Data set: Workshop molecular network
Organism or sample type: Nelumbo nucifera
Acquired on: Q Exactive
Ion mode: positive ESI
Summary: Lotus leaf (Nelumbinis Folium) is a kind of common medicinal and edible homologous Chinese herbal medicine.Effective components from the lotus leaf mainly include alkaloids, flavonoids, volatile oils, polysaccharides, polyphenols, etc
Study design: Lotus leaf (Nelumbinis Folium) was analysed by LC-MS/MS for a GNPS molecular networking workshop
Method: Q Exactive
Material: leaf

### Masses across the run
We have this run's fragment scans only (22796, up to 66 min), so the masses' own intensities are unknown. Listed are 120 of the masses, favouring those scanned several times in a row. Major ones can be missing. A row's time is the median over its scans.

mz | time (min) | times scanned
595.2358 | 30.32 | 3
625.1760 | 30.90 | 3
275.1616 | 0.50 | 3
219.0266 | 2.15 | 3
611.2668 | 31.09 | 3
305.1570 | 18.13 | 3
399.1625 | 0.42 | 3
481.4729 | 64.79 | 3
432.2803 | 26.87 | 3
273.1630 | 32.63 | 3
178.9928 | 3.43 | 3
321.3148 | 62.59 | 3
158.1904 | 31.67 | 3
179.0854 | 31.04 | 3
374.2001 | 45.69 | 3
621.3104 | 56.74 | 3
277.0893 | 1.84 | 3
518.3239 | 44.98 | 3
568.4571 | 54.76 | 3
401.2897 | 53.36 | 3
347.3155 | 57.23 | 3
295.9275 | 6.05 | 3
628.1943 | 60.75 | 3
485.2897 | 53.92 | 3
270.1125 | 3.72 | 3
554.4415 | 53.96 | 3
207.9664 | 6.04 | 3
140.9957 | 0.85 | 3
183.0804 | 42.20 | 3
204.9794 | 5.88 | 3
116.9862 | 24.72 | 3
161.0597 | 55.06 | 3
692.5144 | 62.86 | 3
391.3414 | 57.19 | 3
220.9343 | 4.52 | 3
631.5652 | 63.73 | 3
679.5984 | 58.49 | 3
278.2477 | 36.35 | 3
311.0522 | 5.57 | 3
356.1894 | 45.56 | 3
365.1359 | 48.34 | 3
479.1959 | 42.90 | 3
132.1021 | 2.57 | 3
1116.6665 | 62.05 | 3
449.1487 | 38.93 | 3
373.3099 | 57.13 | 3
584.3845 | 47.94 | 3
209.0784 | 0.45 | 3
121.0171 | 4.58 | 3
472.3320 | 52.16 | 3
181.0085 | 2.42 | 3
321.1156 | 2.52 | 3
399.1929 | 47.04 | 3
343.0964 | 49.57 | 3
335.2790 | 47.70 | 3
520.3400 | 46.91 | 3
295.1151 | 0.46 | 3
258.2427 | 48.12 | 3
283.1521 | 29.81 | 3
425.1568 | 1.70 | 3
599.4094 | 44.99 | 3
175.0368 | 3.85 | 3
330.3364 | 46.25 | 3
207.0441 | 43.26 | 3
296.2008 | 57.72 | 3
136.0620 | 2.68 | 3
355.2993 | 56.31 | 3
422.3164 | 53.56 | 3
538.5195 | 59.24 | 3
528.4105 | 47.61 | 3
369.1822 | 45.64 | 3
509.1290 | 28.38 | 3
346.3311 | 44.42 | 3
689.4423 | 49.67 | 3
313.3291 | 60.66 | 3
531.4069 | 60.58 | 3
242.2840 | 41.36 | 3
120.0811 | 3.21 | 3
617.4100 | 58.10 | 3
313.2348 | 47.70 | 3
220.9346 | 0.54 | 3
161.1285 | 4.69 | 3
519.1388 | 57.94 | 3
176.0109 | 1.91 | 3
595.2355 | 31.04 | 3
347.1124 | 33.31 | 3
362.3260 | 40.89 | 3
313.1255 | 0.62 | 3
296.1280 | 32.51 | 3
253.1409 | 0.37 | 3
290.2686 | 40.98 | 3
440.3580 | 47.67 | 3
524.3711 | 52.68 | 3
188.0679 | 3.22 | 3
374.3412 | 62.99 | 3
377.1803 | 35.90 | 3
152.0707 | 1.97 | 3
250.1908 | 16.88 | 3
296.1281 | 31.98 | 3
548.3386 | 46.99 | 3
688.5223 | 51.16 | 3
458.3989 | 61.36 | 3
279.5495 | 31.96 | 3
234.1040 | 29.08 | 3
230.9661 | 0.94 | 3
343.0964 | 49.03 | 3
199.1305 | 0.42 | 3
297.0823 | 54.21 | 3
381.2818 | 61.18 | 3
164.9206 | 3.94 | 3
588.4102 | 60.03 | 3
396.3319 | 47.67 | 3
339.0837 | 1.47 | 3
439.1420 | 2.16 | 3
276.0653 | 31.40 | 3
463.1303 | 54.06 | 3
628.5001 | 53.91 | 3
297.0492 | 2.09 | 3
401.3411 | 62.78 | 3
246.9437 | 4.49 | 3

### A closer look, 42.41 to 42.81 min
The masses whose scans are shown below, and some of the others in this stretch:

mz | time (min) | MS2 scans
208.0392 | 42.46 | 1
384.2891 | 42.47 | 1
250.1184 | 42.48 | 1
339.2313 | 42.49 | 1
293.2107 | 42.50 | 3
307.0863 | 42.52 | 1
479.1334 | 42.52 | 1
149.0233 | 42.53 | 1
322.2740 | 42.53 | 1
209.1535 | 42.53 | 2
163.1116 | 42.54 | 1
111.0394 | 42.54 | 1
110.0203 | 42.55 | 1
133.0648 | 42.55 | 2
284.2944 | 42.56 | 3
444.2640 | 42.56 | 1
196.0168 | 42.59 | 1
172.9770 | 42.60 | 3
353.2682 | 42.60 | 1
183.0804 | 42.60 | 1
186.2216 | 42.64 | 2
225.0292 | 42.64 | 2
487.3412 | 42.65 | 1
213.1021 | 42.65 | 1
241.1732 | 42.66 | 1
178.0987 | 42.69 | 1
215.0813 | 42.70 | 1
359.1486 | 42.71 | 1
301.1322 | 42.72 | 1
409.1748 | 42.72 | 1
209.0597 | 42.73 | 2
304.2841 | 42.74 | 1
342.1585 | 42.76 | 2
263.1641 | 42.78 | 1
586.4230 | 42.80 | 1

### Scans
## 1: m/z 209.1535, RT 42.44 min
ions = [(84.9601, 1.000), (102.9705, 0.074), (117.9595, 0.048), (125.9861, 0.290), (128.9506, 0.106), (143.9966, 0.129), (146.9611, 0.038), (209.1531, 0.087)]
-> Tentative composition C13H21O2+. This ion alone may not settle the call. Much of the strong signal is not assigned to this ion.

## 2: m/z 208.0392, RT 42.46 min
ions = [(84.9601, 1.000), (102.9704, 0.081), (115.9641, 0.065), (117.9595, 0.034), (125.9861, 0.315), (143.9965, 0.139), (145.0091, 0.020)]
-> Reads as calcium adduct ion (CaC7H10N3O2+).

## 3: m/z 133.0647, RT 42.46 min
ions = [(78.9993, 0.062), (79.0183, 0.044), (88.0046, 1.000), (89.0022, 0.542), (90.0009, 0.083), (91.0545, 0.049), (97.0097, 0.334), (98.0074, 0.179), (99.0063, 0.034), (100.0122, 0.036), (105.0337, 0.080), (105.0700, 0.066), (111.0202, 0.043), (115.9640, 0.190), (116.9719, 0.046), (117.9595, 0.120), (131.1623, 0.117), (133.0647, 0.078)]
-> Tentative composition C9H9O+. This spectrum alone may not be enough to confirm it. Much of the strong signal is not assigned to this ion.

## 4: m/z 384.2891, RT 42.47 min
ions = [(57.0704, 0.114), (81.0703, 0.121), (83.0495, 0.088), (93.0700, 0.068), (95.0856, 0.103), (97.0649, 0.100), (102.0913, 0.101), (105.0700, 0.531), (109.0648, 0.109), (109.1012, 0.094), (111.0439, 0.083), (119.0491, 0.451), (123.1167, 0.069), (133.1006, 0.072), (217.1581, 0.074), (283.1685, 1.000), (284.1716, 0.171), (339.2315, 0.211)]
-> Losses from the precursor: C2H7N to 339.2315. Fragments: 339.2315 C23H31O2+, 119.0491 C8H7O+, 109.0648 C7H9O+, 105.0700 C8H9+, 81.0703 C6H9+, 57.0704 C4H9+. Tentative composition C25H38NO2+.

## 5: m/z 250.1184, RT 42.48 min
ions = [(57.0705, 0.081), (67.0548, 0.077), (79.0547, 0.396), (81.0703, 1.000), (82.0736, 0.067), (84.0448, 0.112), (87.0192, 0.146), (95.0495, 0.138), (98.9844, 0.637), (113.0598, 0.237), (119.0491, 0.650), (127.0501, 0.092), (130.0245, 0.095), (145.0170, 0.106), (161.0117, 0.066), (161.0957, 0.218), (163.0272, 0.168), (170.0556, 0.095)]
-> Low-mass fragments fit 113.0598 C6H9O2+, 95.0495 C6H7O+, 84.0448 C4H6NO+, 81.0703 C6H9+, 79.0547 C6H7+.

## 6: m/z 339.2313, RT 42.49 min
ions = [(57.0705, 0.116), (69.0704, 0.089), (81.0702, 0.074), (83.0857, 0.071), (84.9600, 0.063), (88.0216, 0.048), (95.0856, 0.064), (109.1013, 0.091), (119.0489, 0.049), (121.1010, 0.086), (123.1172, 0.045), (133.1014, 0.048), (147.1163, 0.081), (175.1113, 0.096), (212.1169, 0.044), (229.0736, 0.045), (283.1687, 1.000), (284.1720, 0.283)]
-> Losses from the precursor: C4H8 to 283.1687. Candidate ion formulas, none certain: C23H31O2+, score 0.66. Under C23H31O2+: fragments: 283.1687 C19H23O2+, 175.1113 C12H15O+, 109.1013 C8H13+, 57.0705 C4H9+.

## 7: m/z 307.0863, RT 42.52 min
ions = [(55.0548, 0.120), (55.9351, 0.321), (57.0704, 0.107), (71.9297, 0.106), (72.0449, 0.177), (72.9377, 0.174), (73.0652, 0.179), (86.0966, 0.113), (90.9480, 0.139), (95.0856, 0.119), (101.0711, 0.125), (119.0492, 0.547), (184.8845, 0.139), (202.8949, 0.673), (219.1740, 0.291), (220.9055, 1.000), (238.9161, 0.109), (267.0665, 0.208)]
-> Low-mass fragments fit 101.0711 C4H9N2O+, 95.0856 C7H11+, 86.0966 C5H12N+, 73.0652 C4H9O+, 72.0449 C3H6NO+.

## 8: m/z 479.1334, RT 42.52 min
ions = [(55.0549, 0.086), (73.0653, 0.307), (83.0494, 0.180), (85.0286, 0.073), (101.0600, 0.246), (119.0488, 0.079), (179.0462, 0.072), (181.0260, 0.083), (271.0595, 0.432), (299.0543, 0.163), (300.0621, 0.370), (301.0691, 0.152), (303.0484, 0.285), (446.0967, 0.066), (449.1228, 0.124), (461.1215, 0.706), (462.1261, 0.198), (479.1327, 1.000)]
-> Losses from the precursor: CH2O to 449.1228. Assigned ions: 271.0595 C15H11O5+, 101.0600 C5H9O2+, 73.0653 C4H9O+. Tentative composition C26H23O9+.

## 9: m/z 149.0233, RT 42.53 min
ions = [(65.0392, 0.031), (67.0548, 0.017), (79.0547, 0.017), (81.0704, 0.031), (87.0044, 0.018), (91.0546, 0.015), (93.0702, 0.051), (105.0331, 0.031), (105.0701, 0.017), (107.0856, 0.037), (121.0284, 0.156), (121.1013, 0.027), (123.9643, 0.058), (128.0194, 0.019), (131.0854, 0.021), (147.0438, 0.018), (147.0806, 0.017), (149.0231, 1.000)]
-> Losses from the precursor: CO to 121.0284, CO2 to 105.0331. Assigned product ions: 121.0284 C7H5O2+, 105.0331 C7H5O+, 65.0392 C5H5+. The ion is C8H5O3+.

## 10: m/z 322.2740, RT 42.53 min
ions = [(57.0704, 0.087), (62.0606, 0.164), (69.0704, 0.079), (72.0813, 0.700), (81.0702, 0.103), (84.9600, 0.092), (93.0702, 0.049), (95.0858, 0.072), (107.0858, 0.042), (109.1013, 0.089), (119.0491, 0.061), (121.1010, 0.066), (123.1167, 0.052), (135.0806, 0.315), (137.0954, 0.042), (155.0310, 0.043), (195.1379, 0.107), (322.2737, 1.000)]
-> Fragment formulas: 135.0806 C9H11O+, 72.0813 C4H10N+, 62.0606 C2H8NO+. C20H36NO2+; most likely C20H35NO2 as [M+H]+. No structure assigned.

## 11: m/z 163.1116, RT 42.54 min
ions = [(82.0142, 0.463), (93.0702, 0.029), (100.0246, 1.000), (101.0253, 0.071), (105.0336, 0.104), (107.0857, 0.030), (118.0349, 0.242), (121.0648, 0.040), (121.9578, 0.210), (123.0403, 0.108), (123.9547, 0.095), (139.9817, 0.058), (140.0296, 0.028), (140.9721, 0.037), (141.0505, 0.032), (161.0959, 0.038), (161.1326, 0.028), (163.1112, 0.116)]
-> Tentative composition C11H15O+. This spectrum alone may not be enough to confirm it. Much of the strong signal is not assigned to this ion.

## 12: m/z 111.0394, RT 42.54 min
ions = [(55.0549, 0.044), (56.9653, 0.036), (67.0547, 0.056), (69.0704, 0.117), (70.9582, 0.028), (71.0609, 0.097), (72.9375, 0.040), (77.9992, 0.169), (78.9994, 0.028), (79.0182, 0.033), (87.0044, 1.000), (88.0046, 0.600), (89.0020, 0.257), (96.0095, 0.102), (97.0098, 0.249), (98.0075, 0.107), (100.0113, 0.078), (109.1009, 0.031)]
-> No confident match or formula.

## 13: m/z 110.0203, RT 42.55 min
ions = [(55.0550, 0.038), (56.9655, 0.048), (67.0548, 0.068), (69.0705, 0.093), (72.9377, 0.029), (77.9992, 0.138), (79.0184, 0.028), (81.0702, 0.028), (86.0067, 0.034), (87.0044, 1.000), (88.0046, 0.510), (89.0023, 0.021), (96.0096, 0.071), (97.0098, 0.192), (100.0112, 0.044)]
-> Reads as inorganic or metal-containing ion.

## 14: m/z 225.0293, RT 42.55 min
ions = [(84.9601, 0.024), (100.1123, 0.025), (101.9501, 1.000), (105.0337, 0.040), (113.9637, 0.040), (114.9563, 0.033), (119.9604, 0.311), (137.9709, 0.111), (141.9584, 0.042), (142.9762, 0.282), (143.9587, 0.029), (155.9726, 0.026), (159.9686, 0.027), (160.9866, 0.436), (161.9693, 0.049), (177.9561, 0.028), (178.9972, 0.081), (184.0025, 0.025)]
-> Reads as inorganic or metal-containing ion.

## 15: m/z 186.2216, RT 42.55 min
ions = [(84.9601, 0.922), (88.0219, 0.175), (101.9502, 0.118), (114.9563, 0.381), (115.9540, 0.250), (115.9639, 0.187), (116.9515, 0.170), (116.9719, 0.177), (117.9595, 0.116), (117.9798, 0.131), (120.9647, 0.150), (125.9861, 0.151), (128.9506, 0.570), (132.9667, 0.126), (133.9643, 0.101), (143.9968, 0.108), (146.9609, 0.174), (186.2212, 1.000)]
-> Reads as inorganic or metal-containing ion.

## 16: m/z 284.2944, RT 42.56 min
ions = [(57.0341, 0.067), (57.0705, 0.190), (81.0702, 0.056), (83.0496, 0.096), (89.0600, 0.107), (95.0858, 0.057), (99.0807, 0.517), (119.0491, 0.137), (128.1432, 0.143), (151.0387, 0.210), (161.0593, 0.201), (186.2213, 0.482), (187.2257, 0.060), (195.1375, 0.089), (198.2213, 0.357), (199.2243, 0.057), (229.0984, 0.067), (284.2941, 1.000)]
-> Peaks explained: 186.2213 C12H28N+, 99.0807 C6H11O+. C18H38NO+; most likely C18H37NO as [M+H]+. No structure assigned.

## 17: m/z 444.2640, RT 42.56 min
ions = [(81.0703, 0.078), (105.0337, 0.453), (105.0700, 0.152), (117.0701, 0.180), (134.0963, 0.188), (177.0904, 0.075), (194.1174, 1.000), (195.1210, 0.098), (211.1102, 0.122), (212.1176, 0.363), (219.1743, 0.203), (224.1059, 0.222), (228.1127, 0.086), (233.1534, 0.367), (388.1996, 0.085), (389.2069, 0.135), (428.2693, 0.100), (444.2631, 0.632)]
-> Low-mass fragments fit 134.0963 C9H12N+, 117.0701 C9H9+, 105.0700 C8H9+, 81.0703 C6H9+.

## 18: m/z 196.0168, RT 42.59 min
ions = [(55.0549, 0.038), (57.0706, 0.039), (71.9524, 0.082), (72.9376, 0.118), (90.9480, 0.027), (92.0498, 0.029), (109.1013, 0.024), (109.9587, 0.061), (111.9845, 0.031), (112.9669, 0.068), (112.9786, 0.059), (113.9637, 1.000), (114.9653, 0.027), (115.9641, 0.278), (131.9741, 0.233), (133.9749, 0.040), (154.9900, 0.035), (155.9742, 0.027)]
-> Reads as inorganic or metal-containing ion.

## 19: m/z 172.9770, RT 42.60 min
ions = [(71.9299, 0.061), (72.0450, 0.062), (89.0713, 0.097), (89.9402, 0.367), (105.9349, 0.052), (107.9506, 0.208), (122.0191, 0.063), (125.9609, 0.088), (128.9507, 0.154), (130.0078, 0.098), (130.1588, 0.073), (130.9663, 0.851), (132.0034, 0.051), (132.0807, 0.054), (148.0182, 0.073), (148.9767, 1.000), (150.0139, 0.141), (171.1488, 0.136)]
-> Reads as inorganic or metal-containing ion.

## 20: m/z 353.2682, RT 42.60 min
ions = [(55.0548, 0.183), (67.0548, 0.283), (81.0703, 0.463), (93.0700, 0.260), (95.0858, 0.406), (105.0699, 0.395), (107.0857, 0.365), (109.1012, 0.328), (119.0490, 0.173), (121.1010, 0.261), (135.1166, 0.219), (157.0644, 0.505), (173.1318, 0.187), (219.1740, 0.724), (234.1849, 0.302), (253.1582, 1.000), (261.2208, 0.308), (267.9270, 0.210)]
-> Fragment formulas: 219.1740 C15H23O+, 157.0644 C11H9O+, 95.0858 C7H11+, 81.0703 C6H9+. The ion is C21H37O4+.

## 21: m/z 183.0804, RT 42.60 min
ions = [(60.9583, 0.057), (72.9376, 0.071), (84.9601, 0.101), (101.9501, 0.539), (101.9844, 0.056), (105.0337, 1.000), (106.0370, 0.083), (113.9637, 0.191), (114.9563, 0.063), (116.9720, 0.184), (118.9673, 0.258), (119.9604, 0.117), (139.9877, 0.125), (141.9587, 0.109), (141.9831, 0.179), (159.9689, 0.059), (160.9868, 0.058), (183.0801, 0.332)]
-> Losses from the precursor: C6H6 to 105.0337. Tentative composition C13H11O+. This spectrum alone may not be enough to confirm it. Much of the strong signal is not assigned to this ion.

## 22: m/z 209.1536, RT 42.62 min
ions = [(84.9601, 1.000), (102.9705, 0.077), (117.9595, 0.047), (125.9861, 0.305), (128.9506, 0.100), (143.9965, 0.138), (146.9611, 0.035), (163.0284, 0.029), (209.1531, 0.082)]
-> Tentative composition C13H21O2+. This spectrum alone may not be enough to confirm it. Much of the strong signal is not assigned to this ion.

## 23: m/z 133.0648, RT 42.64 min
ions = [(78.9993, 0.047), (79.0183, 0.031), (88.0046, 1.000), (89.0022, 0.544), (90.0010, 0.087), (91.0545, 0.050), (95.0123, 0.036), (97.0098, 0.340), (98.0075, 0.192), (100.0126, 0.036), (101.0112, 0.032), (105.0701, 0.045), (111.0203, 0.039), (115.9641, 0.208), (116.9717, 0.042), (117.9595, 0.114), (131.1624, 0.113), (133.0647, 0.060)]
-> Tentative composition C9H9O+. This spectrum alone may not be enough to confirm it. Much of the strong signal is not assigned to this ion.

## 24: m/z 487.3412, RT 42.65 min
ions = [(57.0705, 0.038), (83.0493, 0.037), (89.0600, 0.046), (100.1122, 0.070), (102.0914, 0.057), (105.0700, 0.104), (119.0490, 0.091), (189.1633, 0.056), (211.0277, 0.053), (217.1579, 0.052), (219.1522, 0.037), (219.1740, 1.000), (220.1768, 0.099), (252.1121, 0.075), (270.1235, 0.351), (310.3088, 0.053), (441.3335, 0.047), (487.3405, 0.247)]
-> Fragments: 219.1740 C15H23O+, 189.1633 C14H21+, 119.0490 C8H7O+, 105.0700 C8H9+. The ion is C30H47O5+.

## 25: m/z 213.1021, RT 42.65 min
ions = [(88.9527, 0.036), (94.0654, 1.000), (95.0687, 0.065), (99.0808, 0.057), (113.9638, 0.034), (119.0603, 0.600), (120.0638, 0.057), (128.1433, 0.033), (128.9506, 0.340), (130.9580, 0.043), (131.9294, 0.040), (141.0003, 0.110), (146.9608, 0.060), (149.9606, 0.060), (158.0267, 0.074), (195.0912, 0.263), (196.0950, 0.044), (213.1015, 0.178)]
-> Losses from the precursor: H2O to 195.0912. Peaks explained: 195.0912 C13H11N2+, 119.0603 C7H7N2+, 94.0654 C6H8N+. [M+H]+ of C13H12N2O, probably 1,3-Diphenylurea, O=C(Nc1ccccc1)Nc1ccccc1. Class: Benzene and substituted derivatives.
Possible structures for C13H12N2O [M+H]+ (probability):
- 1,3-Diphenylurea, O=C(Nc1ccccc1)Nc1ccccc1, p=0.73
- not listed, p=0.27

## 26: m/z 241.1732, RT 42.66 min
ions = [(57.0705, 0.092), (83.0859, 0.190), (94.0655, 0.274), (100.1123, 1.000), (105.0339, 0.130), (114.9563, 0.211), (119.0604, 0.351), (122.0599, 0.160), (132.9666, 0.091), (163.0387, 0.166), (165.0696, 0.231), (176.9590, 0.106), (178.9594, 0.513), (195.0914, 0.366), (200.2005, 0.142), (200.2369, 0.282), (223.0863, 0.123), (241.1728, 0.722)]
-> Fragment formulas: 100.1123 C6H14N+, 94.0655 C6H8N+, 83.0859 C6H11+, 57.0705 C4H9+. [M+H]+ of C13H24N2S, probably N,N'-Dicyclohexylthiourea, S=C(NC1CCCCC1)NC1CCCCC1.

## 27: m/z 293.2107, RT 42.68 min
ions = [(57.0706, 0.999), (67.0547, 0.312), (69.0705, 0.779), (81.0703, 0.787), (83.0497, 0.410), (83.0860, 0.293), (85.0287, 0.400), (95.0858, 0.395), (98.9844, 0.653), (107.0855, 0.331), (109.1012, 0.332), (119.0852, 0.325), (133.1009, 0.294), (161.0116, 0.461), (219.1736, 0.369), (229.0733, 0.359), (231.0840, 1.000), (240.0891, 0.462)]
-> Assigned product ions: 81.0703 C6H9+, 57.0706 C4H9+. The ion is C18H29O3+.

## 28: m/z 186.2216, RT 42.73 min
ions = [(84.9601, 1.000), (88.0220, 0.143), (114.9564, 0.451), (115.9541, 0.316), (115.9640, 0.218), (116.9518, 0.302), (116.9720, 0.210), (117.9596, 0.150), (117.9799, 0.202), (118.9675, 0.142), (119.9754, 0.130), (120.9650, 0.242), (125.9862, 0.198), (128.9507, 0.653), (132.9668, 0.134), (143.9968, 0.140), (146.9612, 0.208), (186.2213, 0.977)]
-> Tentative composition C12H28N+. May be an in-source fragment. Much of the strong signal is not assigned to this ion.

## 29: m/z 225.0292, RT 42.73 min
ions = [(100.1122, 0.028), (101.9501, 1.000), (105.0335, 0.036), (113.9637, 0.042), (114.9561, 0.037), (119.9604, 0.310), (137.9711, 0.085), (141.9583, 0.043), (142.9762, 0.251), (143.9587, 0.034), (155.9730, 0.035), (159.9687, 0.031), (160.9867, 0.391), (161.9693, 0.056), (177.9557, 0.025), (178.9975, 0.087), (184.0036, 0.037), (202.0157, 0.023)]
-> Reads as inorganic or metal-containing ion.

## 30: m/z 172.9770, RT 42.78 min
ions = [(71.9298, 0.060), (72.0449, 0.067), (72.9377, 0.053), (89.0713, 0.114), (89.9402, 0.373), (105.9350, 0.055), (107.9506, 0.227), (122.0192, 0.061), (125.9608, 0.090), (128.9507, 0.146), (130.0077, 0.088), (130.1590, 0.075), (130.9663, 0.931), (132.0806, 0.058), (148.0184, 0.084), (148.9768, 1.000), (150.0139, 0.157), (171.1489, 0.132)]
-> Reads as inorganic or metal-containing ion.

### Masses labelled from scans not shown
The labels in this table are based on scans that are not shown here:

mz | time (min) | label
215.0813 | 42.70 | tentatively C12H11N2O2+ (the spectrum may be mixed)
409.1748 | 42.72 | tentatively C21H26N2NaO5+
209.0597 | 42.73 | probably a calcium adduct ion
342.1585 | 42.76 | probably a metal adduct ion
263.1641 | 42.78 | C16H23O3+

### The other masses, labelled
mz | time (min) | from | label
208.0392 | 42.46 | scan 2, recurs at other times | probably a calcium adduct ion (perhaps background, or a peak's tail)
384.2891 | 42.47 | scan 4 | tentatively C25H38NO2+
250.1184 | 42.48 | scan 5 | no label
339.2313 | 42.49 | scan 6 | no label
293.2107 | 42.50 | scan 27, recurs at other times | C18H29O3+ (perhaps background, or a peak's tail)
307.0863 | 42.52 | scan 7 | no label
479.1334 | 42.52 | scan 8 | tentatively C26H23O9+
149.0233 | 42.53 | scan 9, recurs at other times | probably C8H5O3+ (perhaps background, or a peak's tail)
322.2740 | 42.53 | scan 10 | probably C20H35NO2 [M+H]+
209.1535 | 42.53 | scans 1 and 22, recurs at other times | tentatively C13H21O2+ (the spectrum may be mixed) (perhaps background, or a peak's tail)
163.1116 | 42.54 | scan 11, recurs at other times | tentatively C11H15O+ (the spectrum may be mixed) (perhaps background, or a peak's tail)
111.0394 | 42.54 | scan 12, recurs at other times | no label (perhaps background, or a peak's tail)
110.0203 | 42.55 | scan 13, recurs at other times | probably an inorganic or metal-containing ion (perhaps background, or a peak's tail)
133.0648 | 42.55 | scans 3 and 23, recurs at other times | tentatively C9H9O+ (the spectrum may be mixed) (perhaps background, or a peak's tail)
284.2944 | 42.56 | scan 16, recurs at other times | probably C18H37NO [M+H]+ (perhaps background, or a peak's tail)
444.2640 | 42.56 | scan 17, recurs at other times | no label (perhaps background, or a peak's tail)
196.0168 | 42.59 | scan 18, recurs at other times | probably an inorganic or metal-containing ion (perhaps background, or a peak's tail)
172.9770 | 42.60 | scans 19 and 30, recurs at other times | probably an inorganic or metal-containing ion (perhaps background, or a peak's tail)
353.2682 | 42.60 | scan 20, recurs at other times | C21H37O4+ (perhaps background, or a peak's tail)
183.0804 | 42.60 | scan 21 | tentatively C13H11O+ (the spectrum may be mixed)
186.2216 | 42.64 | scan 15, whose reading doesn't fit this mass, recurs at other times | no label (perhaps background, or a peak's tail)
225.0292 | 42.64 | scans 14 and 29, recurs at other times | probably an inorganic or metal-containing ion (perhaps background, or a peak's tail)
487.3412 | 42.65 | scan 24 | C30H47O5+
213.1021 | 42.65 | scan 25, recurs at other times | likely 1,3-Diphenylurea, C13H12N2O [M+H]+, usually a lab contaminant (perhaps background, or a peak's tail)
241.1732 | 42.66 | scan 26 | likely N,N'-Dicyclohexylthiourea, C13H24N2S [M+H]+, usually a lab contaminant
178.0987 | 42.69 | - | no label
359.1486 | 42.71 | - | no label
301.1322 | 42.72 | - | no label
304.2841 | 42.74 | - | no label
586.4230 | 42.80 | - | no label